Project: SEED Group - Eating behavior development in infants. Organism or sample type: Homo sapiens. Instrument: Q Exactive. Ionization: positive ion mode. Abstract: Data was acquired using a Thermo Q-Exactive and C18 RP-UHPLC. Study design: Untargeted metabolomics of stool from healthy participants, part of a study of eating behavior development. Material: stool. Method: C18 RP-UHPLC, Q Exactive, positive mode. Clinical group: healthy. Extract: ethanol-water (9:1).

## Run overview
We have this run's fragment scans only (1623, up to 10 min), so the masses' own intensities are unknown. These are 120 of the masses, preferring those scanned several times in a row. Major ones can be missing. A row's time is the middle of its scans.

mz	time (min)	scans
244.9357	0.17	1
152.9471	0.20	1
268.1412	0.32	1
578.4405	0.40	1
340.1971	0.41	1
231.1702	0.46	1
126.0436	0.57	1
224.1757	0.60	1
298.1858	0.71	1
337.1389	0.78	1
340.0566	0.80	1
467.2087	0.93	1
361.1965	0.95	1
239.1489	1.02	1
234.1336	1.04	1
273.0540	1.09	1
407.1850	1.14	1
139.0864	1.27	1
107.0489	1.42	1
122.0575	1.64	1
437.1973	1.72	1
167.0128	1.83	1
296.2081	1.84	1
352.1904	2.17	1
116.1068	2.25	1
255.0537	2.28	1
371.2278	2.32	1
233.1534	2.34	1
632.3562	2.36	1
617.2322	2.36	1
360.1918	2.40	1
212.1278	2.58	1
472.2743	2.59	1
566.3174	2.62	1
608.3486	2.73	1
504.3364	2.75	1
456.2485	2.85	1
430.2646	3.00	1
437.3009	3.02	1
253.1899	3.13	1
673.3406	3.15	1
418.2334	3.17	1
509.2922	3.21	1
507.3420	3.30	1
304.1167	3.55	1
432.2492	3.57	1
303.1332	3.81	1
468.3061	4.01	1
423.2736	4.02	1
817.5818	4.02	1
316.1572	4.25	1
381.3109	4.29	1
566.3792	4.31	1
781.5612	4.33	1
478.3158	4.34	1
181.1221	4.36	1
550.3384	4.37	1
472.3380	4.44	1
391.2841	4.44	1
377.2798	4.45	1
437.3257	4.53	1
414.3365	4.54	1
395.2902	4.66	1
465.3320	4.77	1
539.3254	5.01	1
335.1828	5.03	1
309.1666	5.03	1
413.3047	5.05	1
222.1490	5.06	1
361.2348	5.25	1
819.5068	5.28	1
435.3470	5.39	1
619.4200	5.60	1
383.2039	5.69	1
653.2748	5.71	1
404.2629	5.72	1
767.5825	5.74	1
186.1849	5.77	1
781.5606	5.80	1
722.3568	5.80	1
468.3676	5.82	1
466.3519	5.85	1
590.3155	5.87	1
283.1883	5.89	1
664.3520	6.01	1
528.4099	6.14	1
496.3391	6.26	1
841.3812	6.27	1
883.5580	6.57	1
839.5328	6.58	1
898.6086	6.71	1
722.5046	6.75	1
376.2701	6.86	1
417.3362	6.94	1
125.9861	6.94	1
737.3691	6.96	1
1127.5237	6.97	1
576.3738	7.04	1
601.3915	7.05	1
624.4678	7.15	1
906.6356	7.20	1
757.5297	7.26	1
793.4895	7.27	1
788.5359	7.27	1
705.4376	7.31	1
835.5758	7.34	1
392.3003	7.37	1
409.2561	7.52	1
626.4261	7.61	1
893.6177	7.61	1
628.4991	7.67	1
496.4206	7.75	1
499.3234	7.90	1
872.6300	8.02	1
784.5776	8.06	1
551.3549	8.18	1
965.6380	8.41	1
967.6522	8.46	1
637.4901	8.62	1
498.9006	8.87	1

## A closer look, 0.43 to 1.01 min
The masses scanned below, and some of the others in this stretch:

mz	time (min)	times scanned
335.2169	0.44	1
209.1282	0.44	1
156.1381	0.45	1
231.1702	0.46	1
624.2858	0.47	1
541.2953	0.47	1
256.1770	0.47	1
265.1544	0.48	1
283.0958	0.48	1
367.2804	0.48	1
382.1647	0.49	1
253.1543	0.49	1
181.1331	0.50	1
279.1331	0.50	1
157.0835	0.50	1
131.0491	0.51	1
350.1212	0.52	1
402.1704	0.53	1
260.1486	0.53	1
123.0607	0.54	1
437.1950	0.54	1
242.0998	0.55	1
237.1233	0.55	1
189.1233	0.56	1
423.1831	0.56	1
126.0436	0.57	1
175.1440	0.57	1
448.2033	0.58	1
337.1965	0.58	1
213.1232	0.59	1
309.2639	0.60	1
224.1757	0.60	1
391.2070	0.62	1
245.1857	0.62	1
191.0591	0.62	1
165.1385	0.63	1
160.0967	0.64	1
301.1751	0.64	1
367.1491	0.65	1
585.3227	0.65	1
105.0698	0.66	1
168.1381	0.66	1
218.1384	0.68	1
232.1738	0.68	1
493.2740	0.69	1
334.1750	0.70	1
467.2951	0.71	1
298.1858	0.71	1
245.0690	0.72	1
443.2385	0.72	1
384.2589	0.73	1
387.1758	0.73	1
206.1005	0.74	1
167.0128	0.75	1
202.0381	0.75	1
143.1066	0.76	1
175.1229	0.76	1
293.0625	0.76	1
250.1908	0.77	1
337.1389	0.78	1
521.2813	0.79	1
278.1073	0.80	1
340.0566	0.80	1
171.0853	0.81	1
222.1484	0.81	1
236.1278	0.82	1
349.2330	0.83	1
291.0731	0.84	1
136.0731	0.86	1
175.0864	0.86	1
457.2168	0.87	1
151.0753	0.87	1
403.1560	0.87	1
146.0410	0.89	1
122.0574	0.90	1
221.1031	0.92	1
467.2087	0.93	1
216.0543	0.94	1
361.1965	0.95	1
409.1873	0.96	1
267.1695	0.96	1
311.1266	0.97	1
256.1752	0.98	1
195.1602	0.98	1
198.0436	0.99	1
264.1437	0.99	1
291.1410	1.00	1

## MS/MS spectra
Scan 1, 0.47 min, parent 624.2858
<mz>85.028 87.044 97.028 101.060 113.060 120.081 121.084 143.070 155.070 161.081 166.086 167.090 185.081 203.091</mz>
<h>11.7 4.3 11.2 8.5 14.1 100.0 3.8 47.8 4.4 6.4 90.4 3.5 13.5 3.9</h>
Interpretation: Candidate ion formulas, none certain: C27H46NO15+, score 0.89. The first would be C27H42O15 as [M+NH4]+. If C27H46NO15+: assigned ions: 185.081 C9H13O4+, 166.086 C9H12NO2+, 161.081 C7H13O4+, 155.070 C8H11O3+, 143.070 C7H11O3+, 113.060 C6H9O2+, 101.060 C5H9O2+, 97.028 C5H5O2+, 87.044 C4H7O2+, 85.028 C4H5O2+. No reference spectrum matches.

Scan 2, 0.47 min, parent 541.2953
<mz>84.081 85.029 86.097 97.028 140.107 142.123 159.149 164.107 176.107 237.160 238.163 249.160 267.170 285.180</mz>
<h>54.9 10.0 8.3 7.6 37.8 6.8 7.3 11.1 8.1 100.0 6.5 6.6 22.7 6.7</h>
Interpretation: Candidate ion formulas, none certain: C23H45N2O12+, score 0.55. The first would be C23H44N2O12 as [M+H]+. If C23H45N2O12+: fragments: 285.180 C14H25N2O4+, 267.170 C14H23N2O3+, 249.160 C14H21N2O2+, 237.160 C13H21N2O2+, 176.107 C11H14NO+, 164.107 C10H14NO+, 159.149 C8H19N2O+, 142.123 C8H16NO+, 140.107 C8H14NO+, 97.028 C5H5O2+, 86.097 C5H12N+, 85.029 C4H5O2+, 84.081 C5H10N+. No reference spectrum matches.

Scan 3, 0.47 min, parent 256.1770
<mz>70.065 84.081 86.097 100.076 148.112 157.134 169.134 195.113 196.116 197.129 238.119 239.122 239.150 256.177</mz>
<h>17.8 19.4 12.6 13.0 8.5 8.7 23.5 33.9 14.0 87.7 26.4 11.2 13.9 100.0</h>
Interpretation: Tentative composition C11H22N5O2+. Estimated probability 0.75.
Structure candidates for C11H21N5O2 [M+H]+, most likely first:
  CC(C)C1NC(=O)C(CCCNC(=N)N)NC1=O (in silico): 17%
  not listed: 83%
Peak assignments:
  m/z 70.065 C4H8N+ loss of C7H14N4O2
  m/z 84.081 C5H10N+ loss of C6H12N4O2
  m/z 86.097 C5H12N+ loss of C6H10N4O2
  m/z 100.076 C5H10NO+ loss of C6H12N4O
  m/z 157.134 C8H17N2O+ loss of C3H5N3O
  m/z 169.134 C9H17N2O+ loss of C2H5N3O
  m/z 195.113 C10H15N2O2+ loss of CH7N3
  m/z 197.129 C10H17N2O2+ loss of CH5N3
  m/z 239.150 C11H19N4O2+ loss of NH3
  m/z 256.177 precursor

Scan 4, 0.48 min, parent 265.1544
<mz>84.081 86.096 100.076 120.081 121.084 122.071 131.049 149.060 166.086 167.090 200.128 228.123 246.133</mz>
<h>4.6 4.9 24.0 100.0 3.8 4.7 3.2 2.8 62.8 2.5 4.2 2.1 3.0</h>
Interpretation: Tentatively 2-(5-aminopentanoylamino)-3-phenylpropanoic acid, NCCCCC(=O)NC(Cc1ccccc1)C(=O)O or a related isomer (C14H20N2O3, [M+H]+). Estimated probability 0.51.
Structure candidates for C14H20N2O3 [M+H]+, most likely first:
  2-(5-aminopentanoylamino)-3-phenylpropanoic acid, NCCCCC(=O)NC(Cc1ccccc1)C(=O)O: 24%
  2-(4-aminopentanoylamino)-3-phenylpropanoic acid, CC(N)CCC(=O)NC(Cc1ccccc1)C(=O)O: 11%
  2-[(4-amino-2-methylbutanoyl)amino]-3-phenylpropanoic acid, CC(CCN)C(=O)NC(Cc1ccccc1)C(=O)O: 4%
  not listed: 61%
Peak assignments:
  m/z 84.081 C5H10N+ loss of C9H11NO3
  m/z 86.096 C5H12N+ loss of C9H9NO3
  m/z 100.076 C5H10NO+ loss of C9H11NO2
  m/z 120.081 C8H10N+ loss of C6H11NO3
  m/z 166.086 C9H12NO2+ loss of C5H9NO
  m/z 200.128 C10H18NO3+ loss of C4H3N

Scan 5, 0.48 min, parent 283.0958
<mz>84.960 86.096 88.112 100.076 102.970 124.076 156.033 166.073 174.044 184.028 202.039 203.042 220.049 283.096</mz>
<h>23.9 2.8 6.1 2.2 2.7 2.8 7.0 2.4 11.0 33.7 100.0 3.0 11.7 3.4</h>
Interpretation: Probably not a sample metabolite as such: calcium adduct ion, CaC11H19N2O4+. Estimated probability 0.77.

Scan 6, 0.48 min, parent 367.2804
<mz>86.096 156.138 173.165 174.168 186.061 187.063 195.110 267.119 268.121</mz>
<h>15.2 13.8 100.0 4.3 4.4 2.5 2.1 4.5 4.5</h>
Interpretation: Low-mass fragments fit 173.165 C9H21N2O+, 156.138 C9H18NO+, 86.096 C5H12N+. No confident formula. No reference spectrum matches.

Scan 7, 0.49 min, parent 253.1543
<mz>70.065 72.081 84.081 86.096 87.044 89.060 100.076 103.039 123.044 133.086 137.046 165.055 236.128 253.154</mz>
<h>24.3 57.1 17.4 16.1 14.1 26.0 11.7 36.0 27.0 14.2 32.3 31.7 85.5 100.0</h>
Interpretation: Tentatively NCCCCNC(Cc1ccc(O)cc1)C(=O)O (C13H20N2O3, [M+H]+). Estimated probability 0.55.
Structure candidates, most likely first:
  NCCCCNC(Cc1ccc(O)cc1)C(=O)O as [M+H]+: 55%
  N-(4-aminobutyl)-3-(3,4-dihydroxyphenyl)propanimidic acid, NCCCCNC(=O)CCc1ccc(O)c(O)c1 as [M+H]+: 18%
  3-(3,4-dihydroxyphenyl)-1-pyrrolidin-1-ylpropan-1-one, O=C(CCc1ccc(O)c(O)c1)N1CCCC1 as [M+NH4]+: 4%
  not listed: 23%
Peak assignments:
  m/z 70.065 C4H8N+ loss of C9H13NO3
  m/z 72.081 C4H10N+ loss of C9H11NO3
  m/z 84.081 C5H10N+ loss of C8H11NO3
  m/z 86.096 C5H12N+ loss of C8H9NO3
  m/z 87.044 C4H7O2+ loss of C9H14N2O
  m/z 100.076 C5H10NO+ loss of C8H11NO2
  m/z 103.039 C4H7O3+ loss of C9H14N2
  m/z 123.044 C7H7O2+ loss of C6H14N2O
  m/z 165.055 C9H9O3+ loss of C4H12N2
  m/z 236.128 C13H18NO3+ loss of NH3
  m/z 253.154 precursor

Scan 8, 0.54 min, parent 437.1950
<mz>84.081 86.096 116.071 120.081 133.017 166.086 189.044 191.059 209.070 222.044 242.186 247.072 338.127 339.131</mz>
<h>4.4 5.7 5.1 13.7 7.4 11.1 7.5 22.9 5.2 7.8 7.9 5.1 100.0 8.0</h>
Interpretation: Low-mass fragments fit 120.081 C8H10N+, 116.071 C5H10NO2+, 86.096 C5H12N+. No confident formula. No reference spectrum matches.

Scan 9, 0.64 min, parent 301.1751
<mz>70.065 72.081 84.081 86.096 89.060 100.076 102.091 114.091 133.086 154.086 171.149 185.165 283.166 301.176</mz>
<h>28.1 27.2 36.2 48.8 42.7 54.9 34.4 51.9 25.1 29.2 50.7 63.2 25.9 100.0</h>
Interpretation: Tentative composition C14H25N2O5+. Estimated probability 0.80.
Peak assignments:
  m/z 70.065 C4H8N+
  m/z 72.081 C4H10N+
  m/z 84.081 C5H10N+
  m/z 86.096 C5H12N+
  m/z 89.060 C4H9O2+
  m/z 100.076 C5H10NO+
  m/z 102.091 C5H12NO+ loss of C9H13NO4
  m/z 114.091 C6H12NO+ loss of C8H13NO4
  m/z 133.086 C6H13O3+ loss of C8H12N2O2
  m/z 154.086 C8H12NO2+ loss of C6H13NO3
  m/z 171.149 C9H19N2O+ loss of C5H6O4
  m/z 185.165 C10H21N2O+ loss of C4H4O4
  m/z 283.166 C14H23N2O4+ loss of H2O
  m/z 301.176 precursor

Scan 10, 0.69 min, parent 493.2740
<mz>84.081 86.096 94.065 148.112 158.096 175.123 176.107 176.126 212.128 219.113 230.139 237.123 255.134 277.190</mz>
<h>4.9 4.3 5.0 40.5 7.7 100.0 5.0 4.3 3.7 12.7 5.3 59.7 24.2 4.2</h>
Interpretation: Low-mass fragments fit 158.096 C11H12N+, 148.112 C10H14N+, 94.065 C6H8N+. Candidate ion formulas, none certain: C26H41N2O5S+, score 0.11. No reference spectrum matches.

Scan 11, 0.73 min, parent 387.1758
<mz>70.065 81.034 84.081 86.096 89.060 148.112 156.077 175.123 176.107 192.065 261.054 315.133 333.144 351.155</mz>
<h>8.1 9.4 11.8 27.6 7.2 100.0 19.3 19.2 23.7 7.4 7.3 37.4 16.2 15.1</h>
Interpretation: Tentative composition C17H27N2O8+. Estimated probability 0.69.
Peak assignments:
  m/z 70.065 C4H8N+
  m/z 81.034 C5H5O+
  m/z 84.081 C5H10N+
  m/z 86.096 C5H12N+
  m/z 89.060 C4H9O2+
  m/z 148.112 C10H14N+
  m/z 175.123 C11H15N2+
  m/z 176.107 C11H14NO+
  m/z 192.065 C10H10NO3+ loss of C7H17NO5
  m/z 315.133 C17H19N2O4+
  m/z 333.144 C17H21N2O5+ loss of 3 H2O
  m/z 351.155 C17H23N2O6+ loss of 2 H2O

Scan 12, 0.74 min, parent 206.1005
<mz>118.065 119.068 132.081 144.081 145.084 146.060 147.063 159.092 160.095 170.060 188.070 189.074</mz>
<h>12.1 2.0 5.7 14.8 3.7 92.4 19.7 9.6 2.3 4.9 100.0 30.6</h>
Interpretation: Likely Tryptophan, NC(Cc1c[nH]c2ccccc12)C(=O)O (C11H12N2O2, [M+H]+). The selected precursor is its M+1 isotope peak. Estimated probability 0.79.

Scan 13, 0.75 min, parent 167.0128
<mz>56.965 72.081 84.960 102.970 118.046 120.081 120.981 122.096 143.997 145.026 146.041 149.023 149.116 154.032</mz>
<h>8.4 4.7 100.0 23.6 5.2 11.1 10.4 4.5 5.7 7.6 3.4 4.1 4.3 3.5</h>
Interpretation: Probably not a sample metabolite as such: calcium adduct ion, CaC5H7N2O2+. Estimated probability 0.86.

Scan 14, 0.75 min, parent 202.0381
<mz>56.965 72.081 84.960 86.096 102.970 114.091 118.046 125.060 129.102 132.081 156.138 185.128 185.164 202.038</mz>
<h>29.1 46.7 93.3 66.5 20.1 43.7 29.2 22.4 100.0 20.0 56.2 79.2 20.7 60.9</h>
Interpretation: Low-mass fragments fit 125.060 C7H9O2+. No confident formula. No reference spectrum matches.

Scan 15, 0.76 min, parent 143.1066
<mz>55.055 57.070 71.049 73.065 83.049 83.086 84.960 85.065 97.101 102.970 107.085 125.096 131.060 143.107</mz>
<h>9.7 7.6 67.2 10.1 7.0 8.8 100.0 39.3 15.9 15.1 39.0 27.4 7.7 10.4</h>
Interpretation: Likely formula C8H14O2 ([M+H]+, ion C8H15O2+). Estimated probability 0.87.
Peak assignments:
  m/z 55.055 C4H7+ loss of C4H8O2
  m/z 57.070 C4H9+ loss of C4H6O2
  m/z 71.049 C4H7O+ loss of C4H8O
  m/z 73.065 C4H9O+ loss of C4H6O
  m/z 83.049 C5H7O+ loss of C3H8O
  m/z 83.086 C6H11+ loss of C2H4O2
  m/z 85.065 C5H9O+ loss of C3H6O
  m/z 97.101 C7H13+ loss of CH2O2
  m/z 107.085 C8H11+ loss of 2 H2O
  m/z 125.096 C8H13O+ loss of H2O
  m/z 143.107 precursor

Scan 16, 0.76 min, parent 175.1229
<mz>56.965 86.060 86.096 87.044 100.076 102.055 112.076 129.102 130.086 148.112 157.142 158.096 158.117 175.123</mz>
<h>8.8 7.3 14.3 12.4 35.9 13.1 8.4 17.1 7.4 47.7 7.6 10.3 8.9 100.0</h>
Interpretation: Ion formula C11H15N2+; adduct and structure open. A better scan would help confirm this.

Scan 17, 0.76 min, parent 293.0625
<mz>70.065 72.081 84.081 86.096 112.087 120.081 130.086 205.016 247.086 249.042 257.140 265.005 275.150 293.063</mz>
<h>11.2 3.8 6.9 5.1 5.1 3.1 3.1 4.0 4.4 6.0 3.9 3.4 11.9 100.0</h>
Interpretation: Low-mass fragments fit 130.086 C6H12NO2+, 112.087 C5H10N3+, 86.096 C5H12N+, 84.081 C5H10N+, 72.081 C4H10N+, 70.065 C4H8N+. No confident formula. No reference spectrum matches.

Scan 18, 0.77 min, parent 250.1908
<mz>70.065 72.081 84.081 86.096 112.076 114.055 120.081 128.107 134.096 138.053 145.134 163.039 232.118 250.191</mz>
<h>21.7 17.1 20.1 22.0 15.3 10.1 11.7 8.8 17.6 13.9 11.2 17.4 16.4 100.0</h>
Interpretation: Likely formula C14H23N3O ([M+H]+, ion C14H24N3O+). A better scan would help confirm this. Estimated probability 0.88.
Structure candidates for C14H23N3O [M+H]+, most likely first:
  2-amino-N-(5-aminopentyl)-3-phenylpropanamide, NCCCCCNC(=O)C(N)Cc1ccccc1 (in silico): 18%
  not listed: 82%
Peak assignments:
  m/z 70.065 C4H8N+ loss of C10H16N2O
  m/z 72.081 C4H10N+ loss of C10H14N2O
  m/z 84.081 C5H10N+ loss of C9H14N2O
  m/z 86.096 C5H12N+ loss of C9H12N2O
  m/z 112.076 C6H10NO+ loss of C8H14N2
  m/z 120.081 C8H10N+ loss of C6H14N2O
  m/z 128.107 C7H14NO+ loss of C7H10N2
  m/z 134.096 C9H12N+ loss of C5H12N2O
  m/z 145.134 C7H17N2O+ loss of C7H7N
  m/z 250.191 precursor

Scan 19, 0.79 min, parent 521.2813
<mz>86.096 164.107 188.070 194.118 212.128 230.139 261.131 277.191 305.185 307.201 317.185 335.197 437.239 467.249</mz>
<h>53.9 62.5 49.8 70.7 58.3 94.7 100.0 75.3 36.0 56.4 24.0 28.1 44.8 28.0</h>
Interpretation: Likely formula C22H40N4O10 ([M+H]+, ion C22H41N4O10+). Estimated probability 0.88.
Peak assignments:
  m/z 86.096 C5H12N+
  m/z 164.107 C10H14NO+
  m/z 188.070 C11H10NO2+
  m/z 194.118 C11H16NO2+
  m/z 212.128 C11H18NO3+
  m/z 230.139 C11H20NO4+
  m/z 277.191 C16H25N2O2+
  m/z 307.201 C17H27N2O3+
  m/z 467.249 C22H35N4O7+ loss of 3 H2O

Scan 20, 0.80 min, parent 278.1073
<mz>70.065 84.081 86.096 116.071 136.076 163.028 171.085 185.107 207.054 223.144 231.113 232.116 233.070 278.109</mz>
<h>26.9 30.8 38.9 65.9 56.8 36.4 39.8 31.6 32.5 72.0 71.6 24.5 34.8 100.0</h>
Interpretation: Low-mass fragments fit 136.076 C8H10NO+, 116.071 C5H10NO2+, 86.096 C5H12N+, 84.081 C5H10N+, 70.065 C4H8N+. No confident formula. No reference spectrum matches.

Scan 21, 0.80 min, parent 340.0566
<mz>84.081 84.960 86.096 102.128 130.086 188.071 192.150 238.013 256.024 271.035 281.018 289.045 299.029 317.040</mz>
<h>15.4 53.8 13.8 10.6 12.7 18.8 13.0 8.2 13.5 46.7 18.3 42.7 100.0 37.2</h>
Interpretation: Low-mass fragments fit 130.086 C6H12NO2+, 102.128 C6H16N+, 86.096 C5H12N+, 84.081 C5H10N+. No confident formula. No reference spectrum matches.

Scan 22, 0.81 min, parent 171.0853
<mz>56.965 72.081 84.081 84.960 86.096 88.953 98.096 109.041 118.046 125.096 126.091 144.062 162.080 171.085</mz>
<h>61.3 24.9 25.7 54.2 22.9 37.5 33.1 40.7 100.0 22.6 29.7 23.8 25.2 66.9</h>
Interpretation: Low-mass fragments fit 125.096 C8H13O+. No confident formula. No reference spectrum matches.

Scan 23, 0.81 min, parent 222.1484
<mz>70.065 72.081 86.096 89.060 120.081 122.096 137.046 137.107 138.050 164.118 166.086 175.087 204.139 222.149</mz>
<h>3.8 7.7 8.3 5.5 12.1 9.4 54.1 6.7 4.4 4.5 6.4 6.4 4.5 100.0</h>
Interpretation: Tentative composition C13H20NO2+.

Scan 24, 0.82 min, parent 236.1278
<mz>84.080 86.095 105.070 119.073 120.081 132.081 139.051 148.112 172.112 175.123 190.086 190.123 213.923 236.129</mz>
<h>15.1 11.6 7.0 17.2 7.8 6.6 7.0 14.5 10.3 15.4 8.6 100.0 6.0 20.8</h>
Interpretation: Likely formula C13H17NO3 ([M+H]+, ion C13H18NO3+). Estimated probability 0.77.
Peak assignments:
  m/z 105.070 C8H9+ loss of C5H9NO3
  m/z 119.073 C8H9N+•
  m/z 120.081 C8H10N+ loss of C5H8O3
  m/z 132.081 C9H10N+ loss of C4H8O3
  m/z 148.112 C10H14N+ loss of C3H4O3
  m/z 172.112 C12H14N+ loss of CH2O2 + H2O
  m/z 190.086 C11H12NO2+ loss of C2H6O
  m/z 190.123 C12H16NO+ loss of CH2O2
  m/z 236.129 precursor

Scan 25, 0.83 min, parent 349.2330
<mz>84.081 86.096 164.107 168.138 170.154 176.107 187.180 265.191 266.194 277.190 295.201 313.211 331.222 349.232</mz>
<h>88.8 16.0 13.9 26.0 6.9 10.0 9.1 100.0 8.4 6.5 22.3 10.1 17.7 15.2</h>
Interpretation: Likely formula C16H32N2O6 ([M+H]+, ion C16H33N2O6+). Estimated probability 0.83. Class: Organooxygen compounds.
Peak assignments:
  m/z 84.081 C5H10N+
  m/z 86.096 C5H12N+
  m/z 164.107 C10H14NO+
  m/z 168.138 C10H18NO+ loss of C6H15NO5
  m/z 170.154 C10H20NO+ loss of C6H13NO5
  m/z 176.107 C11H14NO+
  m/z 187.180 C10H23N2O+ loss of C6H10O5
  m/z 265.191 C15H25N2O2+
  m/z 277.190 C16H25N2O2+
  m/z 295.201 C16H27N2O3+ loss of 3 H2O
  m/z 313.211 C16H29N2O4+ loss of 2 H2O
  m/z 331.222 C16H31N2O5+ loss of H2O
  m/z 349.232 precursor

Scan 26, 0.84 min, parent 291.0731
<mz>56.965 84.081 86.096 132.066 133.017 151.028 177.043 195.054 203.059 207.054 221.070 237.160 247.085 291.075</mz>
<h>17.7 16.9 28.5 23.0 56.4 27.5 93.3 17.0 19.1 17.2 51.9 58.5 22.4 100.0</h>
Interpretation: Probably not a sample metabolite as such: calcium adduct ion, CaC10H19O7+. Estimated probability 0.53.

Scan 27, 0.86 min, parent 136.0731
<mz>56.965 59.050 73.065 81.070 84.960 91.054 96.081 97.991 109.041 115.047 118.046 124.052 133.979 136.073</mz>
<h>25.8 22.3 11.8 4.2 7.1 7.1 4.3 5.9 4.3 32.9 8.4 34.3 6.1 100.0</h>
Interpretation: Ion formula C6H11NNaO+; adduct and structure open. This ion alone may not settle the call.

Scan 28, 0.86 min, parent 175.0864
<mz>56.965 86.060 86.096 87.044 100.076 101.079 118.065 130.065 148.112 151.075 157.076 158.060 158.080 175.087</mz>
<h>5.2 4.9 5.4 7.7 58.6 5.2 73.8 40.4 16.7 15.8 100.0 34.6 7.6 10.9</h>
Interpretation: Likely formula C10H10N2O ([M+H]+, ion C10H11N2O+). Estimated probability 0.94.
Structure candidates for C10H10N2O [M+H]+, most likely first:
  2-amino-1-(1H-indol-3-yl)ethanone, NCC(=O)c1c[nH]c2ccccc12: 33%
  not listed: 67%
Peak assignments:
  m/z 86.060 C4H8NO+ loss of C6H3N
  m/z 118.065 C8H8N+ loss of C2H3NO
  m/z 130.065 C9H8N+ loss of CH3NO
  m/z 157.076 C10H9N2+ loss of H2O
  m/z 158.060 C10H8NO+ loss of NH3
  m/z 175.087 precursor

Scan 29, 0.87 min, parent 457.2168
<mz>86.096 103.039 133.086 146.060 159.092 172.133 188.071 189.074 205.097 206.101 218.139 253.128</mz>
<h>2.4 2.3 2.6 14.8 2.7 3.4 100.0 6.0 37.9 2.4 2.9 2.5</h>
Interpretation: Tentative composition C21H33N2O9+. A better scan would help confirm this. Estimated probability 0.65.
Peak assignments:
  m/z 146.060 C9H8NO+
  m/z 188.071 C11H10NO2+
  m/z 205.097 C11H13N2O2+

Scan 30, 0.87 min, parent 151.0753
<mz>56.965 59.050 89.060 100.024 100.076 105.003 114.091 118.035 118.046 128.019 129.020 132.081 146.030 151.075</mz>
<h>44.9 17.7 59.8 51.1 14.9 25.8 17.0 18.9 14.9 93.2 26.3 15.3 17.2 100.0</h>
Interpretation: Tentative composition C9H11O2+.

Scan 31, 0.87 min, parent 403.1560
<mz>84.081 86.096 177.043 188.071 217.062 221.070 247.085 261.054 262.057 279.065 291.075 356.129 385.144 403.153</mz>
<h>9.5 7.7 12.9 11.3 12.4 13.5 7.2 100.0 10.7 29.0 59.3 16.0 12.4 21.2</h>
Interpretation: Low-mass fragments fit 86.096 C5H12N+, 84.081 C5H10N+. No confident formula. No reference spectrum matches.

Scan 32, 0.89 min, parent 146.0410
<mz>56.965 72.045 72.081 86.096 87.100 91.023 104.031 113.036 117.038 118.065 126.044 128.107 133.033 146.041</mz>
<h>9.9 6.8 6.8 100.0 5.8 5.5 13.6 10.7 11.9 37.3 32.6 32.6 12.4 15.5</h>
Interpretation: Mass differences fit C2H2O to 104.031. No confident formula. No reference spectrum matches.

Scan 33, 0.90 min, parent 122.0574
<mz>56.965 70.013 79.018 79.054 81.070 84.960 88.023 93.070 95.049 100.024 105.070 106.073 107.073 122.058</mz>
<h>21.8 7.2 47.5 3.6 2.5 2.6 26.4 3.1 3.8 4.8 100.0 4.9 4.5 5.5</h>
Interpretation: No confident formula. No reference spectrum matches.

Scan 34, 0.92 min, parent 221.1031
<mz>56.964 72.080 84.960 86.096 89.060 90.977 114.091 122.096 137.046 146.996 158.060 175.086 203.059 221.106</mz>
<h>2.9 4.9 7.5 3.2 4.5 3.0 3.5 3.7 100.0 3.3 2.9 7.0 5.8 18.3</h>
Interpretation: Likely formula C10H12N4O2 ([M+H]+, ion C10H13N4O2+). Estimated probability 0.90.
Peak assignments:
  m/z 72.080 C4H10N+ loss of C6H3N3O2
  m/z 137.046 C5H5N4O+ loss of C5H8O
  m/z 221.106 precursor

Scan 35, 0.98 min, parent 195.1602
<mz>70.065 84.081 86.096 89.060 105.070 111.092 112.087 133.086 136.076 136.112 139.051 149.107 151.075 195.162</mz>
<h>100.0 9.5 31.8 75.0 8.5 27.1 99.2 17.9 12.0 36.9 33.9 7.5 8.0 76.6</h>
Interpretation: Low-mass fragments fit 149.107 C9H13N2+, 136.112 C9H14N+, 112.087 C5H10N3+, 111.092 C6H11N2+, 86.096 C5H12N+, 84.081 C5H10N+, 70.065 C4H8N+. No confident formula. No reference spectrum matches.

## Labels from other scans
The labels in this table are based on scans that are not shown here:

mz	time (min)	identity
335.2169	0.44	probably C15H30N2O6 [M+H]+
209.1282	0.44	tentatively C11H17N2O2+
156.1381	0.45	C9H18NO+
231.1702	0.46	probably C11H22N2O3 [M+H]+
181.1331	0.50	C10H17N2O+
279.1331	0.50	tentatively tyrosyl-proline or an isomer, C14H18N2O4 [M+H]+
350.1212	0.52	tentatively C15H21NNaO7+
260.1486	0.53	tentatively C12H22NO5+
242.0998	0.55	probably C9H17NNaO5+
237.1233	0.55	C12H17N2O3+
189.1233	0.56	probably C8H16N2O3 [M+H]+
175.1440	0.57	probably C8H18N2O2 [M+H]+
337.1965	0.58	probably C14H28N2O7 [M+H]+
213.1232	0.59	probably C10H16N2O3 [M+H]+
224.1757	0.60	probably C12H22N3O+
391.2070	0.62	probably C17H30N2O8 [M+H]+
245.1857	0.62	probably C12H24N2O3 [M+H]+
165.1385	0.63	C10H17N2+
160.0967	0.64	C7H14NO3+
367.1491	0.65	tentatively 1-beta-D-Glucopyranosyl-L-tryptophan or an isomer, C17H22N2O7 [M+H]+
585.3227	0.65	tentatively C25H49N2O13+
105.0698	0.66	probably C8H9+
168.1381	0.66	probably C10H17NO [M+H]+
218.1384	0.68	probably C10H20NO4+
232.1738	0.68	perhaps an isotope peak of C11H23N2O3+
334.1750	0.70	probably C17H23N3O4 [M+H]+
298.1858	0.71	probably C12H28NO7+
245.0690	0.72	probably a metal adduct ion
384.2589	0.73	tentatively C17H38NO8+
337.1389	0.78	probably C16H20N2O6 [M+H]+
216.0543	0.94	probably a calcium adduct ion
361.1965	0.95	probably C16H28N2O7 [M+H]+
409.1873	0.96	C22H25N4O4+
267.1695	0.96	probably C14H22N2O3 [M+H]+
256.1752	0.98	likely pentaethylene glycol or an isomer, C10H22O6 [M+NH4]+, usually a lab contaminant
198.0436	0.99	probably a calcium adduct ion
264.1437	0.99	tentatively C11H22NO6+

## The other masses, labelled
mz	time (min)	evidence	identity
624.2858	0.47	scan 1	not assigned
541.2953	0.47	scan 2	not assigned
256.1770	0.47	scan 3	tentatively C11H22N5O2+
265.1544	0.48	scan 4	tentatively 2-(5-aminopentanoylamino)-3-phenylpropanoic acid or an isomer, C14H20N2O3 [M+H]+
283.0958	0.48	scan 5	probably a calcium adduct ion
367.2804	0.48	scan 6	not assigned
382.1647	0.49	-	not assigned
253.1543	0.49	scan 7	tentatively NCCCCNC(Cc1ccc(O)cc1)C(=O)O, C13H20N2O3 [M+H]+
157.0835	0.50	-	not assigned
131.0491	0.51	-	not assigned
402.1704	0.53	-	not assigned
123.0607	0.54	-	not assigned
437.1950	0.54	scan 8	not assigned
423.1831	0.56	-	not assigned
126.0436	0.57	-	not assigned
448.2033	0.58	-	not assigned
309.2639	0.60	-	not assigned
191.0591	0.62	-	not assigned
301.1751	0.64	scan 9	tentatively C14H25N2O5+
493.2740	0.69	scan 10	not assigned
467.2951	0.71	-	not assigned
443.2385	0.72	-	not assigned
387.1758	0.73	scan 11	tentatively C17H27N2O8+
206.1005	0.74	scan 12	perhaps an isotope peak of C11H13N2O2+
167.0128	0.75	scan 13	probably a calcium adduct ion
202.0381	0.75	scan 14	not assigned
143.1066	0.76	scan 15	probably C8H14O2 [M+H]+
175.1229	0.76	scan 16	probably C11H15N2+
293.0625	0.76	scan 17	not assigned
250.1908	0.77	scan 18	probably C14H23N3O [M+H]+
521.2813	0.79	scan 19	probably C22H40N4O10 [M+H]+
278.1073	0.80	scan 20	not assigned
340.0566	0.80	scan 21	not assigned
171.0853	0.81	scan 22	not assigned
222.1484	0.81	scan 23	tentatively C13H20NO2+
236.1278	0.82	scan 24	probably C13H17NO3 [M+H]+
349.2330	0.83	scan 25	probably C16H32N2O6 [M+H]+
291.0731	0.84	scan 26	probably a calcium adduct ion
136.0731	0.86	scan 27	probably C6H11NNaO+
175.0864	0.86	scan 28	probably C10H10N2O [M+H]+
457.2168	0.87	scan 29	tentatively C21H33N2O9+
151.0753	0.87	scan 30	tentatively C9H11O2+
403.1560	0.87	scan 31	not assigned
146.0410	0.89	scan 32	not assigned
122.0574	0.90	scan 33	not assigned
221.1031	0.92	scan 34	probably C10H12N4O2 [M+H]+
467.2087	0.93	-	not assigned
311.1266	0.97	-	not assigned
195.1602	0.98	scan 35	not assigned
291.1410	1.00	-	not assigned